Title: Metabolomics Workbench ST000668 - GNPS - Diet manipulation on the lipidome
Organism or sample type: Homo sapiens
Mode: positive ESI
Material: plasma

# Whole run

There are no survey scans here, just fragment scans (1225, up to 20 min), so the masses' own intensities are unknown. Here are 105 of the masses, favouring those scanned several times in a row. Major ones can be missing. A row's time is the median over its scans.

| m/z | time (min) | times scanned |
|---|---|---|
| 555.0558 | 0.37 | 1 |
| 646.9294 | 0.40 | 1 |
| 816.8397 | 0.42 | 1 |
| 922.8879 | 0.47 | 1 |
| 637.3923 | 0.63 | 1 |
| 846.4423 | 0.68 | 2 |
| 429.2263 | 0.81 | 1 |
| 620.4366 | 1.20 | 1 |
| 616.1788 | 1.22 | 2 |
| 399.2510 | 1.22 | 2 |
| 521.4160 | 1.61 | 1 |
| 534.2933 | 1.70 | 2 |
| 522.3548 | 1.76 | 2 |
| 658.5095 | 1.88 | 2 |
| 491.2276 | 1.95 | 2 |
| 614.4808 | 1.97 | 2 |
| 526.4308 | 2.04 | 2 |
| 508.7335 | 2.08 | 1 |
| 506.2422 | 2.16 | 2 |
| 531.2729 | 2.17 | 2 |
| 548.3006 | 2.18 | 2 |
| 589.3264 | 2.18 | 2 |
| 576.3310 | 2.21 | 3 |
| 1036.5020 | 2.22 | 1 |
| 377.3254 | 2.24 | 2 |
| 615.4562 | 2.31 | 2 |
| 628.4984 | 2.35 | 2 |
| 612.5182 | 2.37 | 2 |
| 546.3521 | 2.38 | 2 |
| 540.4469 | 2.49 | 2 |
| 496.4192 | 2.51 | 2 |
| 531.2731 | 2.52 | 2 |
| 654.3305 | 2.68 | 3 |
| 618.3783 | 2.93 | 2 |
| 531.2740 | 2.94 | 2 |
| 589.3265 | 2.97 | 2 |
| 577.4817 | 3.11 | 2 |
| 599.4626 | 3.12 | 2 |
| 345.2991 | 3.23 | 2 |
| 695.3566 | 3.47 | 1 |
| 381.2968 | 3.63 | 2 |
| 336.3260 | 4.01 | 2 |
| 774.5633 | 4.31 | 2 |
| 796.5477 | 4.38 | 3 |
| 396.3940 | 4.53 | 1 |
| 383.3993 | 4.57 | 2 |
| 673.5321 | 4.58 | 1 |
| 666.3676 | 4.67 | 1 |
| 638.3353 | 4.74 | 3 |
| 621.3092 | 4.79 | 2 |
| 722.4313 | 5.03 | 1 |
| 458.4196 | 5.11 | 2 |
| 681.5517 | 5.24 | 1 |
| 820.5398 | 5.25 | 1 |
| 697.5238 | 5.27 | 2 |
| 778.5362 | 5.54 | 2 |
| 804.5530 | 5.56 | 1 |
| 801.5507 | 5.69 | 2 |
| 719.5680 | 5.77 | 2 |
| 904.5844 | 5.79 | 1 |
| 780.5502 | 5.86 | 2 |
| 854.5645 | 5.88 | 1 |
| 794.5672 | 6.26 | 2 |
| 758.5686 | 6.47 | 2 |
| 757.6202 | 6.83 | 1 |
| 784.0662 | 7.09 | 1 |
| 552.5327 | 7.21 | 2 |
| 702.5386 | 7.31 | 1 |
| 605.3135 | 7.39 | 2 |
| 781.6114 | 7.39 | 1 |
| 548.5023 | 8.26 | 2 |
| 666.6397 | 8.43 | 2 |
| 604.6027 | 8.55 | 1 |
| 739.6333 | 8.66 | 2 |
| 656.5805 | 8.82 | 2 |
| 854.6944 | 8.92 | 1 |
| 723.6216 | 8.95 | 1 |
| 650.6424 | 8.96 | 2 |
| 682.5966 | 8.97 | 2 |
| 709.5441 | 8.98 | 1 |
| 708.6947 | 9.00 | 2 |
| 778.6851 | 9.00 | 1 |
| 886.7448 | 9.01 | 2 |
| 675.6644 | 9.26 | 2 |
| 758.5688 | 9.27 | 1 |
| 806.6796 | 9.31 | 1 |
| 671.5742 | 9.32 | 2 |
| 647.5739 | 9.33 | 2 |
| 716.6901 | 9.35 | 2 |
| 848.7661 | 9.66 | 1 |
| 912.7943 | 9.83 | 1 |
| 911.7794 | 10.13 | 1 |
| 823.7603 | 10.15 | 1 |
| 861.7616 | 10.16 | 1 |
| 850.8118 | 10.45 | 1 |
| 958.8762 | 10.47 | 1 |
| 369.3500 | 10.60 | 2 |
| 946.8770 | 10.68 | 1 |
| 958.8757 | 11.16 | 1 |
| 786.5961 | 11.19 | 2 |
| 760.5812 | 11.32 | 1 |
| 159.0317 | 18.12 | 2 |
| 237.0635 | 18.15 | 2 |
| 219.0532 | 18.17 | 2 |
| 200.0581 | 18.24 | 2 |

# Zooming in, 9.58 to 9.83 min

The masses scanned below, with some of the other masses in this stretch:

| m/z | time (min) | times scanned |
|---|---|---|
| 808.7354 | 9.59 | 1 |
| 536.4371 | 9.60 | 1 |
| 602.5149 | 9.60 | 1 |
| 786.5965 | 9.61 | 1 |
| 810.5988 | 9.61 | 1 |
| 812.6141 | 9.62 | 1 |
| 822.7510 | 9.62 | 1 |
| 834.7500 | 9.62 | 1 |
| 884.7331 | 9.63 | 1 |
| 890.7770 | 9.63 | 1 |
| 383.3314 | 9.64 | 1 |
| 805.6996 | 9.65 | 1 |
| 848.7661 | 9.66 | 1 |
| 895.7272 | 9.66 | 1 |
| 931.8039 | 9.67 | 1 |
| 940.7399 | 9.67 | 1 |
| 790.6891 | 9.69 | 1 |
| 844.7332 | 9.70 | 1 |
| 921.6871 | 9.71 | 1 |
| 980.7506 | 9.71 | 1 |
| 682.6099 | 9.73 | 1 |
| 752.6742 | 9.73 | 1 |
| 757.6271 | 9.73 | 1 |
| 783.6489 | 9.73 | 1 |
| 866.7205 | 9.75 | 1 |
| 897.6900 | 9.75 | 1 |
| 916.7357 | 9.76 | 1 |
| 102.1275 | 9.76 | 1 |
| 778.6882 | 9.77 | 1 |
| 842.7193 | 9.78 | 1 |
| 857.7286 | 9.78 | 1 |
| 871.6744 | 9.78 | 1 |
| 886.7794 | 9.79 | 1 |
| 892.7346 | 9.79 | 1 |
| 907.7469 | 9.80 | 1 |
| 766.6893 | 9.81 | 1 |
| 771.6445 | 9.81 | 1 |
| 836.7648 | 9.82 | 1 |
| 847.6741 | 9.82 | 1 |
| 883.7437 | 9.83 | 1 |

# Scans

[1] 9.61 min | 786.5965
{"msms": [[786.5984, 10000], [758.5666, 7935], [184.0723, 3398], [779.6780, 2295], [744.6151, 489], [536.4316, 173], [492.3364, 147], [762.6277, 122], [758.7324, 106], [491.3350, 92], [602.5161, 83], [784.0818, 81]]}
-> Tentative composition C44H85NO8P+. Likely class: Glycerophospholipids.
Fragment ions: m/z 184.0723 C5H15NO4P+; m/z 758.5666 C42H81NO8P+ (C2H4 lost); m/z 786.5984 precursor

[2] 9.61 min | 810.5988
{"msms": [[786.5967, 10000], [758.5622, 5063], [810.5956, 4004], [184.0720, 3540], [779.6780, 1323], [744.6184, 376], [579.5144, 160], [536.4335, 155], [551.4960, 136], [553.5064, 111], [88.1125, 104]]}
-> Tentative composition C46H85NO8P+.

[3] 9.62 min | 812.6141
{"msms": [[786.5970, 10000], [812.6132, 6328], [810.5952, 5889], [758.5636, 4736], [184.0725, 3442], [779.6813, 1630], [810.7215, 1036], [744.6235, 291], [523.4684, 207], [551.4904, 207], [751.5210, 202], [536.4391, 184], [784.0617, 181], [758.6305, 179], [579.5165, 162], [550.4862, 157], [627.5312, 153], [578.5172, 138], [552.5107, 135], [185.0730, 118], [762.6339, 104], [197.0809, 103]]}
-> Ion C46H87NO8P+, likely [M+H]+ of C46H86NO8P; structure open.
Fragment ions: m/z 184.0725 C5H15NO4P+; m/z 758.5636 C42H81NO8P+ (C4H6 lost); m/z 786.5970 C44H85NO8P+ (C2H2 lost); m/z 812.6132 precursor

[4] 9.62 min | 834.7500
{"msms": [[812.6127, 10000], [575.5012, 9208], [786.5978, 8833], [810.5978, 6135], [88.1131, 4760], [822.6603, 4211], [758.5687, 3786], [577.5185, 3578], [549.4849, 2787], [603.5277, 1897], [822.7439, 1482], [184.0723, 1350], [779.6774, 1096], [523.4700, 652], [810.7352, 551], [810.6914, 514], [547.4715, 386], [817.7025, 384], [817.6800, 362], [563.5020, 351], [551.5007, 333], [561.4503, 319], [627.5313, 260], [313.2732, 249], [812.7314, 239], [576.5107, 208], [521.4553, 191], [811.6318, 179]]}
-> Tentative composition C52H100NO6+.

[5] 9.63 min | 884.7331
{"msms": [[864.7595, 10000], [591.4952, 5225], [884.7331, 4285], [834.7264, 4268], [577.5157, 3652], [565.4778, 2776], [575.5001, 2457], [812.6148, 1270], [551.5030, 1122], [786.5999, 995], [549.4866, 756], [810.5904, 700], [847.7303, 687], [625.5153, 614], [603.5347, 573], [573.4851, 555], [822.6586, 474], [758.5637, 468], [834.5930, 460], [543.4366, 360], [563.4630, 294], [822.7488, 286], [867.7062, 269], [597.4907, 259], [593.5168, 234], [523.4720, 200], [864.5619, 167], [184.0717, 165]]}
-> Composition C55H98NO7+; not identified further. A better scan would help confirm this.

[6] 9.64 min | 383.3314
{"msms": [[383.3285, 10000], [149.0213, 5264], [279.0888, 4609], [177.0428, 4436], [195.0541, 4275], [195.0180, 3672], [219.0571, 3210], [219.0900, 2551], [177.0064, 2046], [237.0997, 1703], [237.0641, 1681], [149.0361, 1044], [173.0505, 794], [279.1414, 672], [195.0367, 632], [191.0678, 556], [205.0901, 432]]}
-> Tentative composition C27H43O+. Possibly formed in the source. Much of the strong signal is not assigned to this ion.

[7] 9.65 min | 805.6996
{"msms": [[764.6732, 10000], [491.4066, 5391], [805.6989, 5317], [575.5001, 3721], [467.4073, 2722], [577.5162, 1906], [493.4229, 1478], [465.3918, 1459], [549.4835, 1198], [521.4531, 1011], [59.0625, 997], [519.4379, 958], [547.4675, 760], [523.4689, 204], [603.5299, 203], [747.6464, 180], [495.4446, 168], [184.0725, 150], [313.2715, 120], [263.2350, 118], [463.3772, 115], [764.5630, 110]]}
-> Tentative composition C49H93N2O6+. This ion alone may not settle the call.
Fragment ions: m/z 467.4073 C29H55O4+; m/z 547.4675 C30H63N2O6+; m/z 764.6732 C47H90NO6+ (C2H3N lost); m/z 805.6989 precursor

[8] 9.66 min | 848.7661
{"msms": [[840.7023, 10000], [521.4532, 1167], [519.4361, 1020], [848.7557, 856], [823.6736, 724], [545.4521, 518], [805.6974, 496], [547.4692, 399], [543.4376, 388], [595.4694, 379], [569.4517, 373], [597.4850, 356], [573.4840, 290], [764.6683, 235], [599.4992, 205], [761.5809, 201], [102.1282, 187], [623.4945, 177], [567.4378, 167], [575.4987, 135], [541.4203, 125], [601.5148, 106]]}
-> Tentative composition C53H102NO6+. Much of the strong signal is not assigned to this ion.

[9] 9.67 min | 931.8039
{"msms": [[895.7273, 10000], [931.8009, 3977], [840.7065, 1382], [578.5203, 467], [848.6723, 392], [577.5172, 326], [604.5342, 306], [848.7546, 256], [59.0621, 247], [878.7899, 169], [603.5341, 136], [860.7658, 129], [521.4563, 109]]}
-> Tentative composition C57H107N2O7+. This ion alone may not settle the call. Much of the strong signal is not assigned to this ion.

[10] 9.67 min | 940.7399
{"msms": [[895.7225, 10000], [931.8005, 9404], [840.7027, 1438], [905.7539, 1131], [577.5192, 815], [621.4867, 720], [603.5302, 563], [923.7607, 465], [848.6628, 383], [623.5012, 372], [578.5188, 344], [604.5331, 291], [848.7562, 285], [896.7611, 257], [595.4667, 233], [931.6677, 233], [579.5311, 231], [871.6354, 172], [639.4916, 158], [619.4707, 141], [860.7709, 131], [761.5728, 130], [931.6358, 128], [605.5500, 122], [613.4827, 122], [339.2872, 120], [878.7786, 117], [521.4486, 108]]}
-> Tentative composition C61H98NO6+.
Fragment ions: m/z 577.5192 C37H69O4+; m/z 603.5302 C39H71O4+; m/z 621.4867 C41H65O4+; m/z 895.7225 C60H95O5+ (CH3NO lost)

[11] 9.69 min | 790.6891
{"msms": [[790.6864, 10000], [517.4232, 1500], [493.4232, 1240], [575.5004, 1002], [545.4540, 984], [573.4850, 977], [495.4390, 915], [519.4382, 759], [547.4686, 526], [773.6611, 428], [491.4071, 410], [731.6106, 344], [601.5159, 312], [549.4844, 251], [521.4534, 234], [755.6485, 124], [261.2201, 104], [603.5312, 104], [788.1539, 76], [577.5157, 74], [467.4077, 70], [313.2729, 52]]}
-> [M+NH4]+ of TG 46:3, C49H88O6 (rule-based lipid annotation).
Fragment ions: m/z 261.2201 C18H29O+; m/z 467.4077 C29H55O4+; m/z 491.4071 C31H55O4+; m/z 493.4232 C31H57O4+; m/z 495.4390 C31H59O4+; m/z 517.4232 C33H57O4+; m/z 519.4382 C33H59O4+; m/z 521.4534 C33H61O4+; m/z 545.4540 C35H61O4+; m/z 547.4686 C35H63O4+; m/z 549.4844 C35H65O4+; m/z 573.4850 C37H65O4+; m/z 575.5004 C37H67O4+; m/z 577.5157 C37H69O4+; m/z 601.5159 C39H69O4+ (C10H23NO2 lost); m/z 603.5312 C39H71O4+ (C10H21NO2 lost); m/z 773.6611 C49H89O6+ (NH3 lost); m/z 790.6864 precursor

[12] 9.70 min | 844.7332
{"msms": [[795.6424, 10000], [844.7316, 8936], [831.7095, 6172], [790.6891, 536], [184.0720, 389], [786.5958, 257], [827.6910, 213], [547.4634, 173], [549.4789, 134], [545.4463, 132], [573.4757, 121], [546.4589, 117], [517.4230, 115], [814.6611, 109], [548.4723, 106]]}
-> Tentative composition C53H98NO6+. Much of the strong signal is not assigned to this ion.

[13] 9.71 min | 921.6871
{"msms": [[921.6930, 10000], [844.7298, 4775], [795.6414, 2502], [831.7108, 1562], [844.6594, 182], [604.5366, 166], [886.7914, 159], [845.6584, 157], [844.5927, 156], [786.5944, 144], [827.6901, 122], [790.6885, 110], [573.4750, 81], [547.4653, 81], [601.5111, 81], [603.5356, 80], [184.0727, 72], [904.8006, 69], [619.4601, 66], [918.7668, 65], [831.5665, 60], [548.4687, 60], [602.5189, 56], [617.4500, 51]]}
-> Tentative composition C59H94NaO6+. This ion alone may not settle the call.

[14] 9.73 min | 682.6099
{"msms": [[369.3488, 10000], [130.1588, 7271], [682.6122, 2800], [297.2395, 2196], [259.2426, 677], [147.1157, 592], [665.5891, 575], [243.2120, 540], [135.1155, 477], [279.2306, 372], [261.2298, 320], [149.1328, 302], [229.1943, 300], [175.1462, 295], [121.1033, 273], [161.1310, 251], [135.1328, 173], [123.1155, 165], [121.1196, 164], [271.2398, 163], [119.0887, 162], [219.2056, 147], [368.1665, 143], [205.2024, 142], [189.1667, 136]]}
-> Composition C45H80NO3+; not identified further. Likely class: Steroids and steroid derivatives.
Fragment ions: m/z 147.1157 C11H15+; m/z 243.2120 C18H27+; m/z 259.2426 C19H31+; m/z 369.3488 C27H45+; m/z 665.5891 C45H77O3+ (NH3 lost); m/z 682.6122 precursor

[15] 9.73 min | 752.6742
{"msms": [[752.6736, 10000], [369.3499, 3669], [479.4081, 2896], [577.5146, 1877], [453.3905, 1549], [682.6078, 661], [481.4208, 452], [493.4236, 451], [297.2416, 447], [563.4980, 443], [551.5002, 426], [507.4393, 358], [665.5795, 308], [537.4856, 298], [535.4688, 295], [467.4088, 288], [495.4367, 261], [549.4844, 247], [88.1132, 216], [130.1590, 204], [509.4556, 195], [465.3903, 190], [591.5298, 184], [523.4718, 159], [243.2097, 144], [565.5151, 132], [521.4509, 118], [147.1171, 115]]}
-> Level 3: TG 43:1 | C46H86O6 | [M+NH4]+.
Fragment ions: m/z 130.1590 C8H20N+; m/z 297.2416 C18H33O3+; m/z 369.3499 C27H45+; m/z 453.3905 C28H53O4+; m/z 465.3903 C29H53O4+; m/z 467.4088 C29H55O4+; m/z 479.4081 C30H55O4+; m/z 493.4236 C31H57O4+; m/z 507.4393 C32H59O4+; m/z 509.4556 C32H61O4+; m/z 523.4718 C33H63O4+; m/z 535.4688 C34H63O4+; m/z 537.4856 C34H65O4+; m/z 549.4844 C35H65O4+; m/z 551.5002 C35H67O4+; m/z 577.5146 C37H69O4+ (C9H21NO2 lost); m/z 752.6736 precursor

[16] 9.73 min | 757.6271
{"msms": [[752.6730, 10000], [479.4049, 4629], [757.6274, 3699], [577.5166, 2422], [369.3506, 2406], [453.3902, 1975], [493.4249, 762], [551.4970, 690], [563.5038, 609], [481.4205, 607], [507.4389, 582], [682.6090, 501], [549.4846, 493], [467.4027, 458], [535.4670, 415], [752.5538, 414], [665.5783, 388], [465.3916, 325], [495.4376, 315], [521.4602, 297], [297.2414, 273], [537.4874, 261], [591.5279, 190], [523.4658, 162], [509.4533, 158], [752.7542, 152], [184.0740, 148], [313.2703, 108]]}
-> Appears at about the same time as scan 15, and the two masses fit one molecule, C46H86O6, as [M+NH4]+ there and [M+Na]+ here. So this ion is probably C46H86NaO6+.
Fragment ions: m/z 453.3902 C26H54NaO4+; m/z 479.4049 C28H56NaO4+; m/z 481.4205 C28H58NaO4+; m/z 535.4670 C32H64NaO4+; m/z 551.4970 C33H68NaO4+; m/z 757.6274 precursor

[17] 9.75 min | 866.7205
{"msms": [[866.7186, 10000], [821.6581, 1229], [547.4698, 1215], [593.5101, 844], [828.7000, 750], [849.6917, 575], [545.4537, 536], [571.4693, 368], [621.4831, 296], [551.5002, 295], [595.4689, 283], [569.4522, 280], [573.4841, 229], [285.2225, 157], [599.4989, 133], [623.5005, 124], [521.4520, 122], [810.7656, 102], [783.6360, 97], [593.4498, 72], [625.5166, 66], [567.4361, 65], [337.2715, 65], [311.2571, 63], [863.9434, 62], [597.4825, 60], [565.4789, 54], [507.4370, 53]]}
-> [M+NH4]+ of TG 52:7, C55H92O6 (rule-based lipid annotation).
Fragment ions: m/z 285.2225 C20H29O+; m/z 311.2571 C19H35O3+; m/z 337.2715 C21H37O3+; m/z 507.4370 C32H59O4+; m/z 545.4537 C35H61O4+; m/z 547.4698 C35H63O4+; m/z 551.5002 C35H67O4+; m/z 565.4789 C35H65O5+; m/z 569.4522 C37H61O4+; m/z 571.4693 C37H63O4+; m/z 573.4841 C37H65O4+; m/z 593.5101 C37H69O5+; m/z 595.4689 C39H63O4+; m/z 599.4989 C39H67O4+; m/z 621.4831 C41H65O4+; m/z 623.5005 C41H67O4+; m/z 625.5166 C41H69O4+; m/z 849.6917 C55H93O6+ (NH3 lost); m/z 866.7186 precursor

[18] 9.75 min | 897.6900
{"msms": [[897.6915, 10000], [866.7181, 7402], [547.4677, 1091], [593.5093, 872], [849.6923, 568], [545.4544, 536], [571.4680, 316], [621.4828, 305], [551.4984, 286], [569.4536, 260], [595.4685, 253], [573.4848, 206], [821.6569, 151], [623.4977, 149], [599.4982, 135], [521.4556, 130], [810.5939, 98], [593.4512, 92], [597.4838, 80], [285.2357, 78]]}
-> Tentative composition C57H94NaO6+. A better scan would help confirm this.

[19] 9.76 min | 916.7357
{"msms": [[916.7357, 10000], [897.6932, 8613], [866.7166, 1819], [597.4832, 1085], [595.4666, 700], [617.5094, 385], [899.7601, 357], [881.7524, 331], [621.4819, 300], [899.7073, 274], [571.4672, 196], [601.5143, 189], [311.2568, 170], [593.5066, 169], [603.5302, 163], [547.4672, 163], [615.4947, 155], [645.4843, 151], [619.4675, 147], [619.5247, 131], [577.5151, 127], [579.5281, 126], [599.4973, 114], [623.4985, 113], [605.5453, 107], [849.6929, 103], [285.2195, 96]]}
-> Composition C59H98NO6+; not identified further.

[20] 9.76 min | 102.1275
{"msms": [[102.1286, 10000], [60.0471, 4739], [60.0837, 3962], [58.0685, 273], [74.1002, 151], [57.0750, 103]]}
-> Tentative composition C6H16N+.

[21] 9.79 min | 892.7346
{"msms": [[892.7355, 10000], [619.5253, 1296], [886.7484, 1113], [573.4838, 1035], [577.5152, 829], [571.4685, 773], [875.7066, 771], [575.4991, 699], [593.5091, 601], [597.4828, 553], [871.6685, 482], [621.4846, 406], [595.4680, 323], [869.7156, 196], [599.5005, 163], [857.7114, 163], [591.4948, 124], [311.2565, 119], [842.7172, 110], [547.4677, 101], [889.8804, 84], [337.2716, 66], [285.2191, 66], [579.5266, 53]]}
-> triacylglycerol; TG 54:8; C57H94O6; [M+NH4]+.
Fragment ions: m/z 285.2191 C20H29O+; m/z 311.2565 C19H35O3+; m/z 337.2716 C21H37O3+; m/z 571.4685 C37H63O4+; m/z 573.4838 C37H65O4+; m/z 575.4991 C37H67O4+; m/z 577.5152 C37H69O4+; m/z 591.4948 C37H67O5+; m/z 595.4680 C39H63O4+; m/z 599.5005 C39H67O4+; m/z 619.5253 C39H71O5+; m/z 621.4846 C41H65O4+; m/z 842.7172 C53H96NO6+ (C4H2 lost); m/z 875.7066 C57H95O6+ (NH3 lost); m/z 892.7355 precursor

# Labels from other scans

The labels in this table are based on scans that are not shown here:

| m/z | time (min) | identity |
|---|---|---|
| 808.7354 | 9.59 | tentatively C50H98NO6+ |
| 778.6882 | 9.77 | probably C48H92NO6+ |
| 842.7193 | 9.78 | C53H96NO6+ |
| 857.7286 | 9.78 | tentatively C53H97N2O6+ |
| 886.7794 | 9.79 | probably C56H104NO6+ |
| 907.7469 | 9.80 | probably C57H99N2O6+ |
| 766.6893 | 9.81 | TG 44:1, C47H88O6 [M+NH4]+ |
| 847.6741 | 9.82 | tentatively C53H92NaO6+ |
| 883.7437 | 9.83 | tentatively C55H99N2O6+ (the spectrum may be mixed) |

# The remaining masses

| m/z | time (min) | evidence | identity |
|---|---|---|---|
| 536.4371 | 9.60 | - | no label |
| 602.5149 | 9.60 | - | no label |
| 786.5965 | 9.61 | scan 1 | tentatively C44H85NO8P+ |
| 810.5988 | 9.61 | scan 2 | tentatively C46H85NO8P+ |
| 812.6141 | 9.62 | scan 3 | probably C46H86NO8P [M+H]+ |
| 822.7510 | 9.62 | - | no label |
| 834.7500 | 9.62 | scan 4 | tentatively C52H100NO6+ |
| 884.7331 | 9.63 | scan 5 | probably C55H98NO7+ |
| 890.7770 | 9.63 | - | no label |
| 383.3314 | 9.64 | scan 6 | tentatively C27H43O+ (the spectrum may be mixed) |
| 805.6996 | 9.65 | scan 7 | tentatively C49H93N2O6+ |
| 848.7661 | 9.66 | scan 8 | tentatively C53H102NO6+ (the spectrum may be mixed) |
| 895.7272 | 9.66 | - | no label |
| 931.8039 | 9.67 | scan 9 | tentatively C57H107N2O7+ (the spectrum may be mixed) |
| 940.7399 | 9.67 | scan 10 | tentatively C61H98NO6+ |
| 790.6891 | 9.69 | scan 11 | TG 46:3, C49H88O6 [M+NH4]+ |
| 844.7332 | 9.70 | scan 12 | tentatively C53H98NO6+ (the spectrum may be mixed) |
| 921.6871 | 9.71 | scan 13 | tentatively C59H94NaO6+ |
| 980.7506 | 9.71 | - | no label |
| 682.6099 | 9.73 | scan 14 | C45H80NO3+ |
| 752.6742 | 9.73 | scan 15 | TG 43:1, C46H86O6 [M+NH4]+ |
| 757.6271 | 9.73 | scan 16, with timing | probably [M+Na]+ of the molecule that gives 752.6742 (TG 43:1) |
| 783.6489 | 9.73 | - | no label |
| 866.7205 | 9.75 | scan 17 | TG 52:7, C55H92O6 [M+NH4]+ |
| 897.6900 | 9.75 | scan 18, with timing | probably [M+Na]+ of the molecule that gives 892.7346 (TG 54:8) |
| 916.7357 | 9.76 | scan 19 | probably C59H98NO6+ |
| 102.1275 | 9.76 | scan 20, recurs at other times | tentatively C6H16N+ (perhaps background, or a peak's tail) |
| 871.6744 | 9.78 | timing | probably [M+Na]+ of the molecule that gives 866.7205 (TG 52:7) |
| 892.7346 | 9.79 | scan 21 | TG 54:8, C57H94O6 [M+NH4]+ |
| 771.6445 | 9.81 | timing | probably [M+Na]+ of the molecule that gives 766.6893 (TG 44:1) |
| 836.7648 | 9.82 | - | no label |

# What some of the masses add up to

- At 9.73 min, 2 masses probably come from one molecule, TG 43:1 (C46H86O6): 752.6742 [M+NH4]+ and 757.6271 [M+Na]+.
- At 9.75 min, 2 masses probably come from one molecule, TG 52:7 (C55H92O6): 866.7205 [M+NH4]+ and 871.6744 [M+Na]+.
- At 9.79 min, 2 masses probably come from one molecule, TG 54:8 (C57H94O6): 892.7346 [M+NH4]+ and 897.6900 [M+Na]+.
- At 9.81 min, 2 masses probably come from one molecule, TG 44:1 (C47H88O6): 766.6893 [M+NH4]+ and 771.6445 [M+Na]+.